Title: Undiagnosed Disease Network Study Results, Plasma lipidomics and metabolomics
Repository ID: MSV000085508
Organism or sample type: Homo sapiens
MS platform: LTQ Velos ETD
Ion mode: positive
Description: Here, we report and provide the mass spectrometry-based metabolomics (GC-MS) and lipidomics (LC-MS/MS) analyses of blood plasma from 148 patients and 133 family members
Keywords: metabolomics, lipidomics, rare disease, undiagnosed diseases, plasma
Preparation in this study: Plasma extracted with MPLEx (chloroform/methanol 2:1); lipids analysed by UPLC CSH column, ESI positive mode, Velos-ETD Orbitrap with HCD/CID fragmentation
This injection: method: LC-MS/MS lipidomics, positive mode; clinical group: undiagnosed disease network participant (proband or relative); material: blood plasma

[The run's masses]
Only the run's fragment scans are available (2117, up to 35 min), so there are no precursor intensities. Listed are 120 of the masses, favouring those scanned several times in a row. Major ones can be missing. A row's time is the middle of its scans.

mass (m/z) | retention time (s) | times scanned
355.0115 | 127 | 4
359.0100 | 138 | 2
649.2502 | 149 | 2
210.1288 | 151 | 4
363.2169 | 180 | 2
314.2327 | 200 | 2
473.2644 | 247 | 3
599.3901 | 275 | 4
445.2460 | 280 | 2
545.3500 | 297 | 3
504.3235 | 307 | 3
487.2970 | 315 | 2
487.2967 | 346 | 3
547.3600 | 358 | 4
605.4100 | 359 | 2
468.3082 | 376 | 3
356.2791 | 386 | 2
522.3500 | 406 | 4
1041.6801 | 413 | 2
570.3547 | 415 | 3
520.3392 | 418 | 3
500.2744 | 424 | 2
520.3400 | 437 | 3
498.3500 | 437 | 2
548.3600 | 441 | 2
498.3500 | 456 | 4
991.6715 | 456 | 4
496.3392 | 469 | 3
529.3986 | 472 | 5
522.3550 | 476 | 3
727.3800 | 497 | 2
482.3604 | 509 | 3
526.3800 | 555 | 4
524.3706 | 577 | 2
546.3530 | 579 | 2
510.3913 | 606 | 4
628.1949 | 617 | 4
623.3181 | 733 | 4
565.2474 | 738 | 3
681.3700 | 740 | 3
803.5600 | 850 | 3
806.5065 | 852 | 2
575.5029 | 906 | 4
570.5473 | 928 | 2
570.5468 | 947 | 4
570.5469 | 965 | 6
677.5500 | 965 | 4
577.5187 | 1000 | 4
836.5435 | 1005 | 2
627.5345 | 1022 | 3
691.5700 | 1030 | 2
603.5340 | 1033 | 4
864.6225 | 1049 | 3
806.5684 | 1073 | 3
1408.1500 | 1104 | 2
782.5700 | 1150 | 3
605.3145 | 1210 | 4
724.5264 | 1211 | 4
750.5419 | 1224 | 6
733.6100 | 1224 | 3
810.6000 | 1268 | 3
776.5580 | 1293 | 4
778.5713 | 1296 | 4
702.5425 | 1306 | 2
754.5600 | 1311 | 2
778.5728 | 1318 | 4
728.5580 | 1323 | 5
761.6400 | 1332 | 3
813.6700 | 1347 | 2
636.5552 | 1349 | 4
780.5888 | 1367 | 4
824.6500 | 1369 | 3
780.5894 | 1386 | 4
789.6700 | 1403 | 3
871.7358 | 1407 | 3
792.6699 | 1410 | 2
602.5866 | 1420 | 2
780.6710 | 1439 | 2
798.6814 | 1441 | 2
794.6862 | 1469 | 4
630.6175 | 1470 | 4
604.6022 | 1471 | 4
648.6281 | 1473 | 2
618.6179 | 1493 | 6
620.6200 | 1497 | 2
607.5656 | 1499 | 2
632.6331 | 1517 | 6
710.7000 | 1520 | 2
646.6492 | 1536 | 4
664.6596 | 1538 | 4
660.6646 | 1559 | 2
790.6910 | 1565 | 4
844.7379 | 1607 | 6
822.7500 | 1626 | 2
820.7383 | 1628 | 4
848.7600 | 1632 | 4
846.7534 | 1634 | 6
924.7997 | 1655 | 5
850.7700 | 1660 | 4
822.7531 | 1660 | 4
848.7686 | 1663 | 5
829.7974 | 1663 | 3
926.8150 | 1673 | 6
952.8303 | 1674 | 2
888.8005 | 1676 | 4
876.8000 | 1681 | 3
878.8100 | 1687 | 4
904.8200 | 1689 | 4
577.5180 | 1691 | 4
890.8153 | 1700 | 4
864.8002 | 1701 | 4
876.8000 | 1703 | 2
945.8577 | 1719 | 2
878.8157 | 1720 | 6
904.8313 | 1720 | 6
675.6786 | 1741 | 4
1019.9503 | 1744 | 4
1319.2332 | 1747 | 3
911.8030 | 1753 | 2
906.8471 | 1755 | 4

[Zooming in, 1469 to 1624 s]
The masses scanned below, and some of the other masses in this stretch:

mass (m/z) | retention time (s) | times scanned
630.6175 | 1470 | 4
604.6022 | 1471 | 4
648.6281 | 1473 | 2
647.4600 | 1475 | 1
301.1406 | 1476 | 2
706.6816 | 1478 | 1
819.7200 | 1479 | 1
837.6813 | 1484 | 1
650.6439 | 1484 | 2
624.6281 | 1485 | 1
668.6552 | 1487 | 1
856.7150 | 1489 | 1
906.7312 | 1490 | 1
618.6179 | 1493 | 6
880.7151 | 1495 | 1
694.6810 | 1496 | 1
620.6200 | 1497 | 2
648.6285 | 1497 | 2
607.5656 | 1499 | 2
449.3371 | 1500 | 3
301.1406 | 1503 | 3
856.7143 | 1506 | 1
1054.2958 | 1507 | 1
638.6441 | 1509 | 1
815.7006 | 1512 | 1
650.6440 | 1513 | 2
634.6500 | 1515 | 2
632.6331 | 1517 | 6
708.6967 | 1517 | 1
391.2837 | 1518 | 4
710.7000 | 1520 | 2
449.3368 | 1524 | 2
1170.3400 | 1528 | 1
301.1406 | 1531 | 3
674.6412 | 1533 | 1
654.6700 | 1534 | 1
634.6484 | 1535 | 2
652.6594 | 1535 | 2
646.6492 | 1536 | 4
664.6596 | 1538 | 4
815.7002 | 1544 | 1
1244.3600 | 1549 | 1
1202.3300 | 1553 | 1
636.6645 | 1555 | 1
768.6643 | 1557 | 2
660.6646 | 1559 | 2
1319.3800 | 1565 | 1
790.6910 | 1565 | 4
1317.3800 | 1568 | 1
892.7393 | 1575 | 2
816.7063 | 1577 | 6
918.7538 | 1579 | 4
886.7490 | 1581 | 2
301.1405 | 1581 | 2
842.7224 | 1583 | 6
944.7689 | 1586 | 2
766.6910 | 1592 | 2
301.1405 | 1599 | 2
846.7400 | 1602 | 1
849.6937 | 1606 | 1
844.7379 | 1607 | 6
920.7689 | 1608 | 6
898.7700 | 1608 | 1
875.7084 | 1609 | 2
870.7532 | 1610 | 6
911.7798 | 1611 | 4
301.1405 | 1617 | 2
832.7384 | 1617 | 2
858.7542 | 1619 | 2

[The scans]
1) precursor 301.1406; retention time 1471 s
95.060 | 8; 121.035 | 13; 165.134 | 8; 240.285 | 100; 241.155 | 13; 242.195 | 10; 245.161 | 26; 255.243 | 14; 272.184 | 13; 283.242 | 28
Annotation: Composition C16H22NaO4+; not identified further. This ion alone may not settle the call. Much of the strong signal is not assigned to this ion.

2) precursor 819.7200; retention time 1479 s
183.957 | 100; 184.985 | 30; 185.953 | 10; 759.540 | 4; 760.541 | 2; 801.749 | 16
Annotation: Ion formula probably C47H98N2O6P+. What was isolated is the M+2 isotope of that ion.

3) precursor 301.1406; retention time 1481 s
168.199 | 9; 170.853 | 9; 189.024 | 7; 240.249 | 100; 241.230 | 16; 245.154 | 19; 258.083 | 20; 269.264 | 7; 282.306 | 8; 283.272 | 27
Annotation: Composition C16H22NaO4+; not identified further. This ion alone may not settle the call. Much of the strong signal is not assigned to this ion.

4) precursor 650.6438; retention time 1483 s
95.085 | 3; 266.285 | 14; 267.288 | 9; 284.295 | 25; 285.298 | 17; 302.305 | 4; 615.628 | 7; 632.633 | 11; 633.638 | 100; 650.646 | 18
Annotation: Composition C42H84NO3+; not identified further.

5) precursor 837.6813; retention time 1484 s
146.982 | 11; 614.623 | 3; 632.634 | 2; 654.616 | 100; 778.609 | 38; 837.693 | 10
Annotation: Likely the lipid SM 42:1;O2 (C47H95N2O6P, [M+Na]+). Estimated probability 0.83.
Assigned peaks:
  778.609: C44H86NNaO6P+ loss of C3H9N
  146.982: C2H5NaO4P+

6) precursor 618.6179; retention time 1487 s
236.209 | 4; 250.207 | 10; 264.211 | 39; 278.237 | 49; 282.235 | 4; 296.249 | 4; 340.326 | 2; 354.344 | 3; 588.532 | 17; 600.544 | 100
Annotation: Ion formula probably C41H80NO2+. Much of the strong signal is not assigned to this ion.

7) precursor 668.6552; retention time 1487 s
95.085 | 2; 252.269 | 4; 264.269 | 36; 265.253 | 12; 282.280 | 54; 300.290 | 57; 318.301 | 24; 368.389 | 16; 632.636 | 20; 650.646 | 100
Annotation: Likely the lipid Cer 42:0;O3 (C42H85NO4, [M+H]+). Estimated probability 0.74.
Assigned peaks:
  650.646: C42H84NO3+ loss of H2O
  632.636: C42H82NO2+ loss of 2 H2O
  368.389: C24H50NO+
  318.301: C18H40NO3+
  300.290: C18H38NO2+
  282.280: C18H36NO+
  265.253: C18H33O+
  264.269: C18H34N+
  252.269: C17H34N+

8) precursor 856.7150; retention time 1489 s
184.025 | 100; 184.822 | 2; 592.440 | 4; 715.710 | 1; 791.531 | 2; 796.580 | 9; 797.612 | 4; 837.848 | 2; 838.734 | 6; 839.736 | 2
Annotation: Composition C50H99NO7P+; not identified further. A better scan would help confirm this.

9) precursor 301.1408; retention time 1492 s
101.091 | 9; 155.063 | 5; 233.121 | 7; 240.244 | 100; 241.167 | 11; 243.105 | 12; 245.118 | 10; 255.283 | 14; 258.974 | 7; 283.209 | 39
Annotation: Composition C16H22NaO4+; not identified further. This ion alone may not settle the call. Much of the strong signal is not assigned to this ion.

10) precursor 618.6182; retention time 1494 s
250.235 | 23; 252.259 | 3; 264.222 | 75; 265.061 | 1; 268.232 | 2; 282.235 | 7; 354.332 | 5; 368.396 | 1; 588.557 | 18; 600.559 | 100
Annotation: Composition C41H80NO2+; not identified further. A better scan would help confirm this. Much of the strong signal is not assigned to this ion.

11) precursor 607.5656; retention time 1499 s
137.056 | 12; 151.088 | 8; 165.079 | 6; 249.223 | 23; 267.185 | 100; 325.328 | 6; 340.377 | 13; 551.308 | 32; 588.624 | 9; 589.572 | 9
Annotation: Composition C39H75O4+; not identified further. A better scan would help confirm this.

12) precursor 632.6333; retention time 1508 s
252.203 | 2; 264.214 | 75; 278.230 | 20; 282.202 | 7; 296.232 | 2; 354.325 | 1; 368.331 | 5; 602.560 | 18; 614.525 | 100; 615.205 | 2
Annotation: Composition C42H82NO2+; not identified further. A better scan would help confirm this. Much of the strong signal is not assigned to this ion.

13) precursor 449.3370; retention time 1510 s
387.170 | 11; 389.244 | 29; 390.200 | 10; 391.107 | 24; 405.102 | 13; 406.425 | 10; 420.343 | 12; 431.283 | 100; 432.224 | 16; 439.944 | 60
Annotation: Ion formula probably C26H45N2O4+. A better scan would help confirm this. Much of the strong signal is not assigned to this ion.

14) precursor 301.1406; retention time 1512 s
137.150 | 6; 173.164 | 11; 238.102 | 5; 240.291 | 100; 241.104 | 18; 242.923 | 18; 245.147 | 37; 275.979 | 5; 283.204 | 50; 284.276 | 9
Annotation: Composition C16H22NaO4+; not identified further. This ion alone may not settle the call. Much of the strong signal is not assigned to this ion.

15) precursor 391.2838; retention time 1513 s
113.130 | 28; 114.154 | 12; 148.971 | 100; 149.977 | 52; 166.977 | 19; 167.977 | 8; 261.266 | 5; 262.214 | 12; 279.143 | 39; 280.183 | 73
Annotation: Ion formula probably C24H39O4+. A better scan would help confirm this. Much of the strong signal is not assigned to this ion.

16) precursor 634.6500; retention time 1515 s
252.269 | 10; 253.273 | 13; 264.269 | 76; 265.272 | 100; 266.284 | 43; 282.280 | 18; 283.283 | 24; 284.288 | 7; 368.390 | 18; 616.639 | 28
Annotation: Ion formula probably C42H84NO2+. Estimated probability 0.59.
Assigned peaks:
  616.639: C42H82NO+ loss of H2O
  368.390: C24H50NO+
  282.280: C18H36NO+
  266.284: C18H36N+
  264.269: C18H34N+
  252.269: C17H34N+
Possible structures for C42H83NO2 [M+H]+ (probability):
  N-[(E,2S,3R)-3-hydroxyoctadec-4-en-2-yl]tetracosanamide, CCCCCCCCCCCCCC=CC(O)C(C)NC(=O)CCCCCCCCCCCCCCCCCCCCCCC 0.12
  CCCCCCCCCCCCCC=CC(O)CCNC(=O)CCCCCCCCCCCCCCCCCCCCCCC (in silico) 0.05
  CCCCCCCCCCCCCC=CCC(CO)NC(=O)CCCCCCCCCCCCCCCCCCCCCCC (in silico) 0.03
  something else 0.80

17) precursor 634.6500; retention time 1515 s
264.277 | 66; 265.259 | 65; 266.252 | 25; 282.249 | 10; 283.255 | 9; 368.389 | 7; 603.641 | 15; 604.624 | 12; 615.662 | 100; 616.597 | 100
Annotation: Ion formula probably C42H84NO2+. A better scan would help confirm this. Much of the strong signal is not assigned to this ion.

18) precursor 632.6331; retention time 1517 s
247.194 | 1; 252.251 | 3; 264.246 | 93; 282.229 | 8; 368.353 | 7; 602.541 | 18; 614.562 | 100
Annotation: Ion formula probably C42H82NO2+. A better scan would help confirm this. Much of the strong signal is not assigned to this ion.

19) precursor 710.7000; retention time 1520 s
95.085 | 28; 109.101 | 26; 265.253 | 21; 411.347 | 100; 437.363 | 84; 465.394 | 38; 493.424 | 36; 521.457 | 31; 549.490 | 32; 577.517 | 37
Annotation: Ion formula probably C45H92NO4+. Much of the strong signal is not assigned to this ion.

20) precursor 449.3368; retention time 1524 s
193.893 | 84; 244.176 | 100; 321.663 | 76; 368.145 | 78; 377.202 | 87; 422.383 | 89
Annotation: Ion formula probably C26H45N2O4+. A better scan would help confirm this.

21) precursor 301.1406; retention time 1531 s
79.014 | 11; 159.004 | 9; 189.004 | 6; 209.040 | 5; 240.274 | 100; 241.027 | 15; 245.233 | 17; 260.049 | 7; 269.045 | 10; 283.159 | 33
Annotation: Ion formula probably C16H22NaO4+. A better scan would help confirm this. Much of the strong signal is not assigned to this ion.

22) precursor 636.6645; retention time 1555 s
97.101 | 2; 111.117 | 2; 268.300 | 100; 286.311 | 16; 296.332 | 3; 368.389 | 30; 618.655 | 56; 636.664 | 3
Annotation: [M+H]+ of C42H85NO2; a weak lead is N-[(2S,3R)-3-hydroxyoctadecan-2-yl]tetracosanamide, CCCCCCCCCCCCCCCCCCCCCCCC(=O)NC(C)C(O)CCCCCCCCCCCCCCC or something close to it. Estimated probability 0.53.
Assigned peaks:
  636.664: C42H86NO2+ precursor
  618.655: C42H84NO+ loss of H2O
  368.389: C24H50NO+
  286.311: C18H40NO+
  268.300: C18H38N+

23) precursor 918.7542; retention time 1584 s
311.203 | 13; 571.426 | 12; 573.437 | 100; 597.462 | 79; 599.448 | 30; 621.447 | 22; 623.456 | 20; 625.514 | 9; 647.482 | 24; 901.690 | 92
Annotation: Ion formula probably C59H100NO6+. Much of the strong signal is not assigned to this ion.

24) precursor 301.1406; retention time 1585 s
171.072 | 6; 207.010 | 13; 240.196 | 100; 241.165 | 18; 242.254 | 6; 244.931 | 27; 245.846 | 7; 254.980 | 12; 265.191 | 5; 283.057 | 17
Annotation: Ion formula probably C16H22NaO4+. A better scan would help confirm this. Much of the strong signal is not assigned to this ion.

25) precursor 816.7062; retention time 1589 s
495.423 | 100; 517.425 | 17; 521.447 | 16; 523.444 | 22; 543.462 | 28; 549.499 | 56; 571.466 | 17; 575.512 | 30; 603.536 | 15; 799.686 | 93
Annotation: Ion formula probably C51H94NO6+.

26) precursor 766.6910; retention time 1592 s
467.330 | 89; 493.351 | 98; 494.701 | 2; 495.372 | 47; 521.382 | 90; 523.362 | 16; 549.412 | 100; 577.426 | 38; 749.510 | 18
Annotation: Composition C47H92NO6+; not identified further. A better scan would help confirm this. Much of the strong signal is not assigned to this ion.

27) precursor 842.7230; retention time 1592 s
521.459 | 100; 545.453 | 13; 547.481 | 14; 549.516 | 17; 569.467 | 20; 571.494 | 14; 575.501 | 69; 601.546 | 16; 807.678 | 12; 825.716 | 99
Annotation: Composition C53H96NO6+; not identified further.

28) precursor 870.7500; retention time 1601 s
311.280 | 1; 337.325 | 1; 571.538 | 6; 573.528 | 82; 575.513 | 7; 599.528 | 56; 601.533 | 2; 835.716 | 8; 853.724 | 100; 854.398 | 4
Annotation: Ion formula probably C55H100NO6+. A better scan would help confirm this.

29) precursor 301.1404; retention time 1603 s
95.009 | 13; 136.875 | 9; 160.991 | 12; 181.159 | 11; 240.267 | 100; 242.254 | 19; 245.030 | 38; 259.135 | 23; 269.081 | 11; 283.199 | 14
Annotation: Composition C16H22NaO4+; not identified further. This ion alone may not settle the call. Much of the strong signal is not assigned to this ion.

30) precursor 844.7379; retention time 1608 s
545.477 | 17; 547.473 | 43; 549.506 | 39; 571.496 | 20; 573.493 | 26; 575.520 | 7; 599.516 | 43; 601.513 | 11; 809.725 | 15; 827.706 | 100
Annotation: Composition C53H98NO6+; not identified further. A better scan would help confirm this.

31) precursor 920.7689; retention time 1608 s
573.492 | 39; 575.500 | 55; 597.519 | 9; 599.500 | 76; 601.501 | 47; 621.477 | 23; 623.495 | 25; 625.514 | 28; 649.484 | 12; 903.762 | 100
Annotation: Composition C59H102NO6+; not identified further.

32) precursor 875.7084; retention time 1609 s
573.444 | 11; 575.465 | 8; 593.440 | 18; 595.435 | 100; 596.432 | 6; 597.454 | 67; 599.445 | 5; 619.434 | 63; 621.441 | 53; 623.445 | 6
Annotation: C55H96NaO6+; most likely C55H96O6 as [M+Na]+. No structure assigned. Estimated probability 0.91. Class: Glycerolipids. A better scan would help confirm this.
Assigned peaks:
  619.434: C38H60NaO5+
  597.454: C38H61O5+
  575.465: C34H64NaO5+

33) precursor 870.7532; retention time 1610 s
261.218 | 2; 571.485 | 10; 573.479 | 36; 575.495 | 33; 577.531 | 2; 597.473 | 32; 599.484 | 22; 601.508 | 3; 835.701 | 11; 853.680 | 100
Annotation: Comes out with scan 32, and together they fit one molecule, C55H96O6, as [M+Na]+ there and [M+NH4]+ here. That would make the ion C55H100NO6+.

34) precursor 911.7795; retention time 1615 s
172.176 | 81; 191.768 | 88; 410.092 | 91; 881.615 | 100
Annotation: Ion formula probably C57H103N2O6+. This ion alone may not settle the call.

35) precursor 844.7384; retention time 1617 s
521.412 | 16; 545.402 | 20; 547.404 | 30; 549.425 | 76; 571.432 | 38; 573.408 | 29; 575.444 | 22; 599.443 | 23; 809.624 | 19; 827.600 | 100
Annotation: Ion formula probably C53H98NO6+. Much of the strong signal is not assigned to this ion.

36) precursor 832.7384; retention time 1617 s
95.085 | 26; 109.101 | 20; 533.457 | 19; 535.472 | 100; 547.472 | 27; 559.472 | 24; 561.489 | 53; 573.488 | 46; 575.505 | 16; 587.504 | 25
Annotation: triacylglycerol; TG 49:3; C52H94O6; [M+NH4]+. Sum composition; the individual chains are not resolved.
Assigned peaks:
  587.504: C38H67O4+
  575.505: C37H67O4+
  573.488: C37H65O4+
  561.489: C36H65O4+
  559.472: C36H63O4+
  547.472: C35H63O4+
  535.472: C34H63O4+
  533.457: C34H61O4+
  109.101: C8H13+
  95.085: C7H11+

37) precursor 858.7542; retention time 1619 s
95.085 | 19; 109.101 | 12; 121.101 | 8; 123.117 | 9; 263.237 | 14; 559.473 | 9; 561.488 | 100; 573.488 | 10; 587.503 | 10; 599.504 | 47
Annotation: Level 3: TG 51:4 | C54H96O6 | [M+NH4]+.
Assigned peaks:
  599.504: C39H67O4+
  587.503: C38H67O4+
  573.488: C37H65O4+
  561.488: C36H65O4+
  559.473: C36H63O4+
  263.237: C18H31O+
  123.117: C9H15+
  121.101: C9H13+
  109.101: C8H13+
  95.085: C7H11+

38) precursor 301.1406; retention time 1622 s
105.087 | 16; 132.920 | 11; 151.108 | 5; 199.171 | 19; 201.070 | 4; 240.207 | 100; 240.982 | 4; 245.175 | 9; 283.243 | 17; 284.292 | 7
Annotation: Composition C16H22NaO4+; not identified further. This ion alone may not settle the call. Much of the strong signal is not assigned to this ion.

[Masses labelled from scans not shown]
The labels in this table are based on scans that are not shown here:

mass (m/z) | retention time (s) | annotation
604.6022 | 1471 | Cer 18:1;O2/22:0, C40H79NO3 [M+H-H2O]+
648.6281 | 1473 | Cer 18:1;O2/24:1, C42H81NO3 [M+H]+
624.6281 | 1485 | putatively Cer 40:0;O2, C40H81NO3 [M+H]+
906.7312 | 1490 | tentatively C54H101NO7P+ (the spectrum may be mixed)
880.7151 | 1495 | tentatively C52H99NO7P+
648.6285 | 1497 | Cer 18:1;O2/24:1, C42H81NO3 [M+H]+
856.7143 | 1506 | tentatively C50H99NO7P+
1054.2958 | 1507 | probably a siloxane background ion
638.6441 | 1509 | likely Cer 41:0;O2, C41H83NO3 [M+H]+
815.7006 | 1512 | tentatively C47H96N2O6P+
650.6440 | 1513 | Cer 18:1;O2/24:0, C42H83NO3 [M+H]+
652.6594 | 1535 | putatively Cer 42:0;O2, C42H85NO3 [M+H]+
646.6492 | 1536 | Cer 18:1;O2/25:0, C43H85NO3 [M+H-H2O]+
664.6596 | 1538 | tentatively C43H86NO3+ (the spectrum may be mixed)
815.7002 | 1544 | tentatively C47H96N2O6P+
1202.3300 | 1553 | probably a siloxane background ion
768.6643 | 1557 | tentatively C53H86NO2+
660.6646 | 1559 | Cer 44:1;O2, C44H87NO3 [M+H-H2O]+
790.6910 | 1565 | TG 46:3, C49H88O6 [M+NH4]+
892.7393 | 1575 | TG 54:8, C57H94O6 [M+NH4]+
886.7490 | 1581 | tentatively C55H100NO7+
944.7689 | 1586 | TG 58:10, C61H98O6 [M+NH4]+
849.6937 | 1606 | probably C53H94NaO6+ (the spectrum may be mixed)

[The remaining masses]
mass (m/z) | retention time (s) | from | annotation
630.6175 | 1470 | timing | probably [M+H-H2O]+ of the molecule that gives 648.6281 (Cer 18:1;O2/24:1)
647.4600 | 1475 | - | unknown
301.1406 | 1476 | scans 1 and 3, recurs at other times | probably C16H22NaO4+ (the spectrum may be mixed) (perhaps background, or a peak's tail)
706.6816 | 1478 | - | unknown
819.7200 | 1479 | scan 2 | perhaps an isotope peak of C47H98N2O6P+
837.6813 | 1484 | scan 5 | likely SM 42:1;O2, C47H95N2O6P [M+Na]+
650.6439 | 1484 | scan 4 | probably C42H84NO3+
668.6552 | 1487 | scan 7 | likely Cer 42:0;O3, C42H85NO4 [M+H]+
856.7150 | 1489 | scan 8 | probably C50H99NO7P+
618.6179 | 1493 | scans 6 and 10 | tentatively C41H80NO2+ (the spectrum may be mixed)
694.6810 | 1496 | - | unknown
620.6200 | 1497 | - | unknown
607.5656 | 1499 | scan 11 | probably C39H75O4+
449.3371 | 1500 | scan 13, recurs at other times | tentatively C26H45N2O4+ (the spectrum may be mixed) (perhaps background, or a peak's tail)
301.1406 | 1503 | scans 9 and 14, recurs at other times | probably C16H22NaO4+ (the spectrum may be mixed) (perhaps background, or a peak's tail)
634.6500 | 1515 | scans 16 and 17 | tentatively C42H84NO2+
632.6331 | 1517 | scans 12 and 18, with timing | probably [M+H-H2O]+ of the molecule that gives 650.6440 (Cer 18:1;O2/24:0)
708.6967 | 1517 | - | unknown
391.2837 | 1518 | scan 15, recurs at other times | tentatively C24H39O4+ (the spectrum may be mixed) (perhaps background, or a peak's tail)
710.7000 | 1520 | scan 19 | tentatively C45H92NO4+ (the spectrum may be mixed)
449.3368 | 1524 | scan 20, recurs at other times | tentatively C26H45N2O4+ (perhaps background, or a peak's tail)
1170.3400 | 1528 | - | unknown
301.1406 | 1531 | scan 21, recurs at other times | tentatively C16H22NaO4+ (the spectrum may be mixed) (perhaps background, or a peak's tail)
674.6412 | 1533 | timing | probably [M+Na]+ of the molecule that gives 652.6594 (putatively Cer 42:0;O2)
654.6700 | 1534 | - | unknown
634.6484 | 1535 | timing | probably [M+H-H2O]+ of the molecule that gives 652.6594 (putatively Cer 42:0;O2)
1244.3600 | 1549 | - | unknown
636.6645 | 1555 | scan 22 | tentatively N-[(2S,3R)-3-hydroxyoctadecan-2-yl]tetracosanamide or an isomer, C42H85NO2 [M+H]+
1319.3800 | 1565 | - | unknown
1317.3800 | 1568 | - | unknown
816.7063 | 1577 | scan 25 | tentatively C51H94NO6+
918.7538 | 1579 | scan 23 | tentatively C59H100NO6+ (the spectrum may be mixed)
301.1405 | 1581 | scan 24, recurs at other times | tentatively C16H22NaO4+ (the spectrum may be mixed) (perhaps background, or a peak's tail)
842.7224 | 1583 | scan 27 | probably C53H96NO6+
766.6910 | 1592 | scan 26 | probably C47H92NO6+ (the spectrum may be mixed)
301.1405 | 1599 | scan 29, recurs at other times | probably C16H22NaO4+ (the spectrum may be mixed) (perhaps background, or a peak's tail)
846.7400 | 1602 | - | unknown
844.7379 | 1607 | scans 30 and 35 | probably C53H98NO6+
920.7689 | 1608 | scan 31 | probably C59H102NO6+
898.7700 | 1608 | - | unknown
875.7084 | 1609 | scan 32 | probably C55H96O6 [M+Na]+
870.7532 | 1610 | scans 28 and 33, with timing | probably [M+NH4]+ of the molecule that gives 875.7084 (C55H96O6)
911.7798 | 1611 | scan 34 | tentatively C57H103N2O6+
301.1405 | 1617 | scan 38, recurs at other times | probably C16H22NaO4+ (the spectrum may be mixed) (perhaps background, or a peak's tail)
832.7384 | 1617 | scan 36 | TG 49:3, C52H94O6 [M+NH4]+
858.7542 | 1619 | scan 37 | TG 51:4, C54H96O6 [M+NH4]+

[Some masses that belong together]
- At 1473 s, 2 masses probably come from one molecule, Cer 18:1;O2/24:1 (C42H81NO3): 648.6281 [M+H]+ and 630.6175 [M+H-H2O]+.
- At 1513 s, 2 masses probably come from one molecule, Cer 18:1;O2/24:0 (C42H83NO3): 650.6440 [M+H]+ and 632.6331 [M+H-H2O]+.
- At 1535 s, 3 masses probably come from one molecule, putatively Cer 42:0;O2 (C42H85NO3): 652.6594 [M+H]+, 674.6412 [M+Na]+ and 634.6484 [M+H-H2O]+.
- At 1609 s, 2 masses probably come from one molecule, C55H96O6: 875.7084 [M+Na]+ and 870.7532 [M+NH4]+.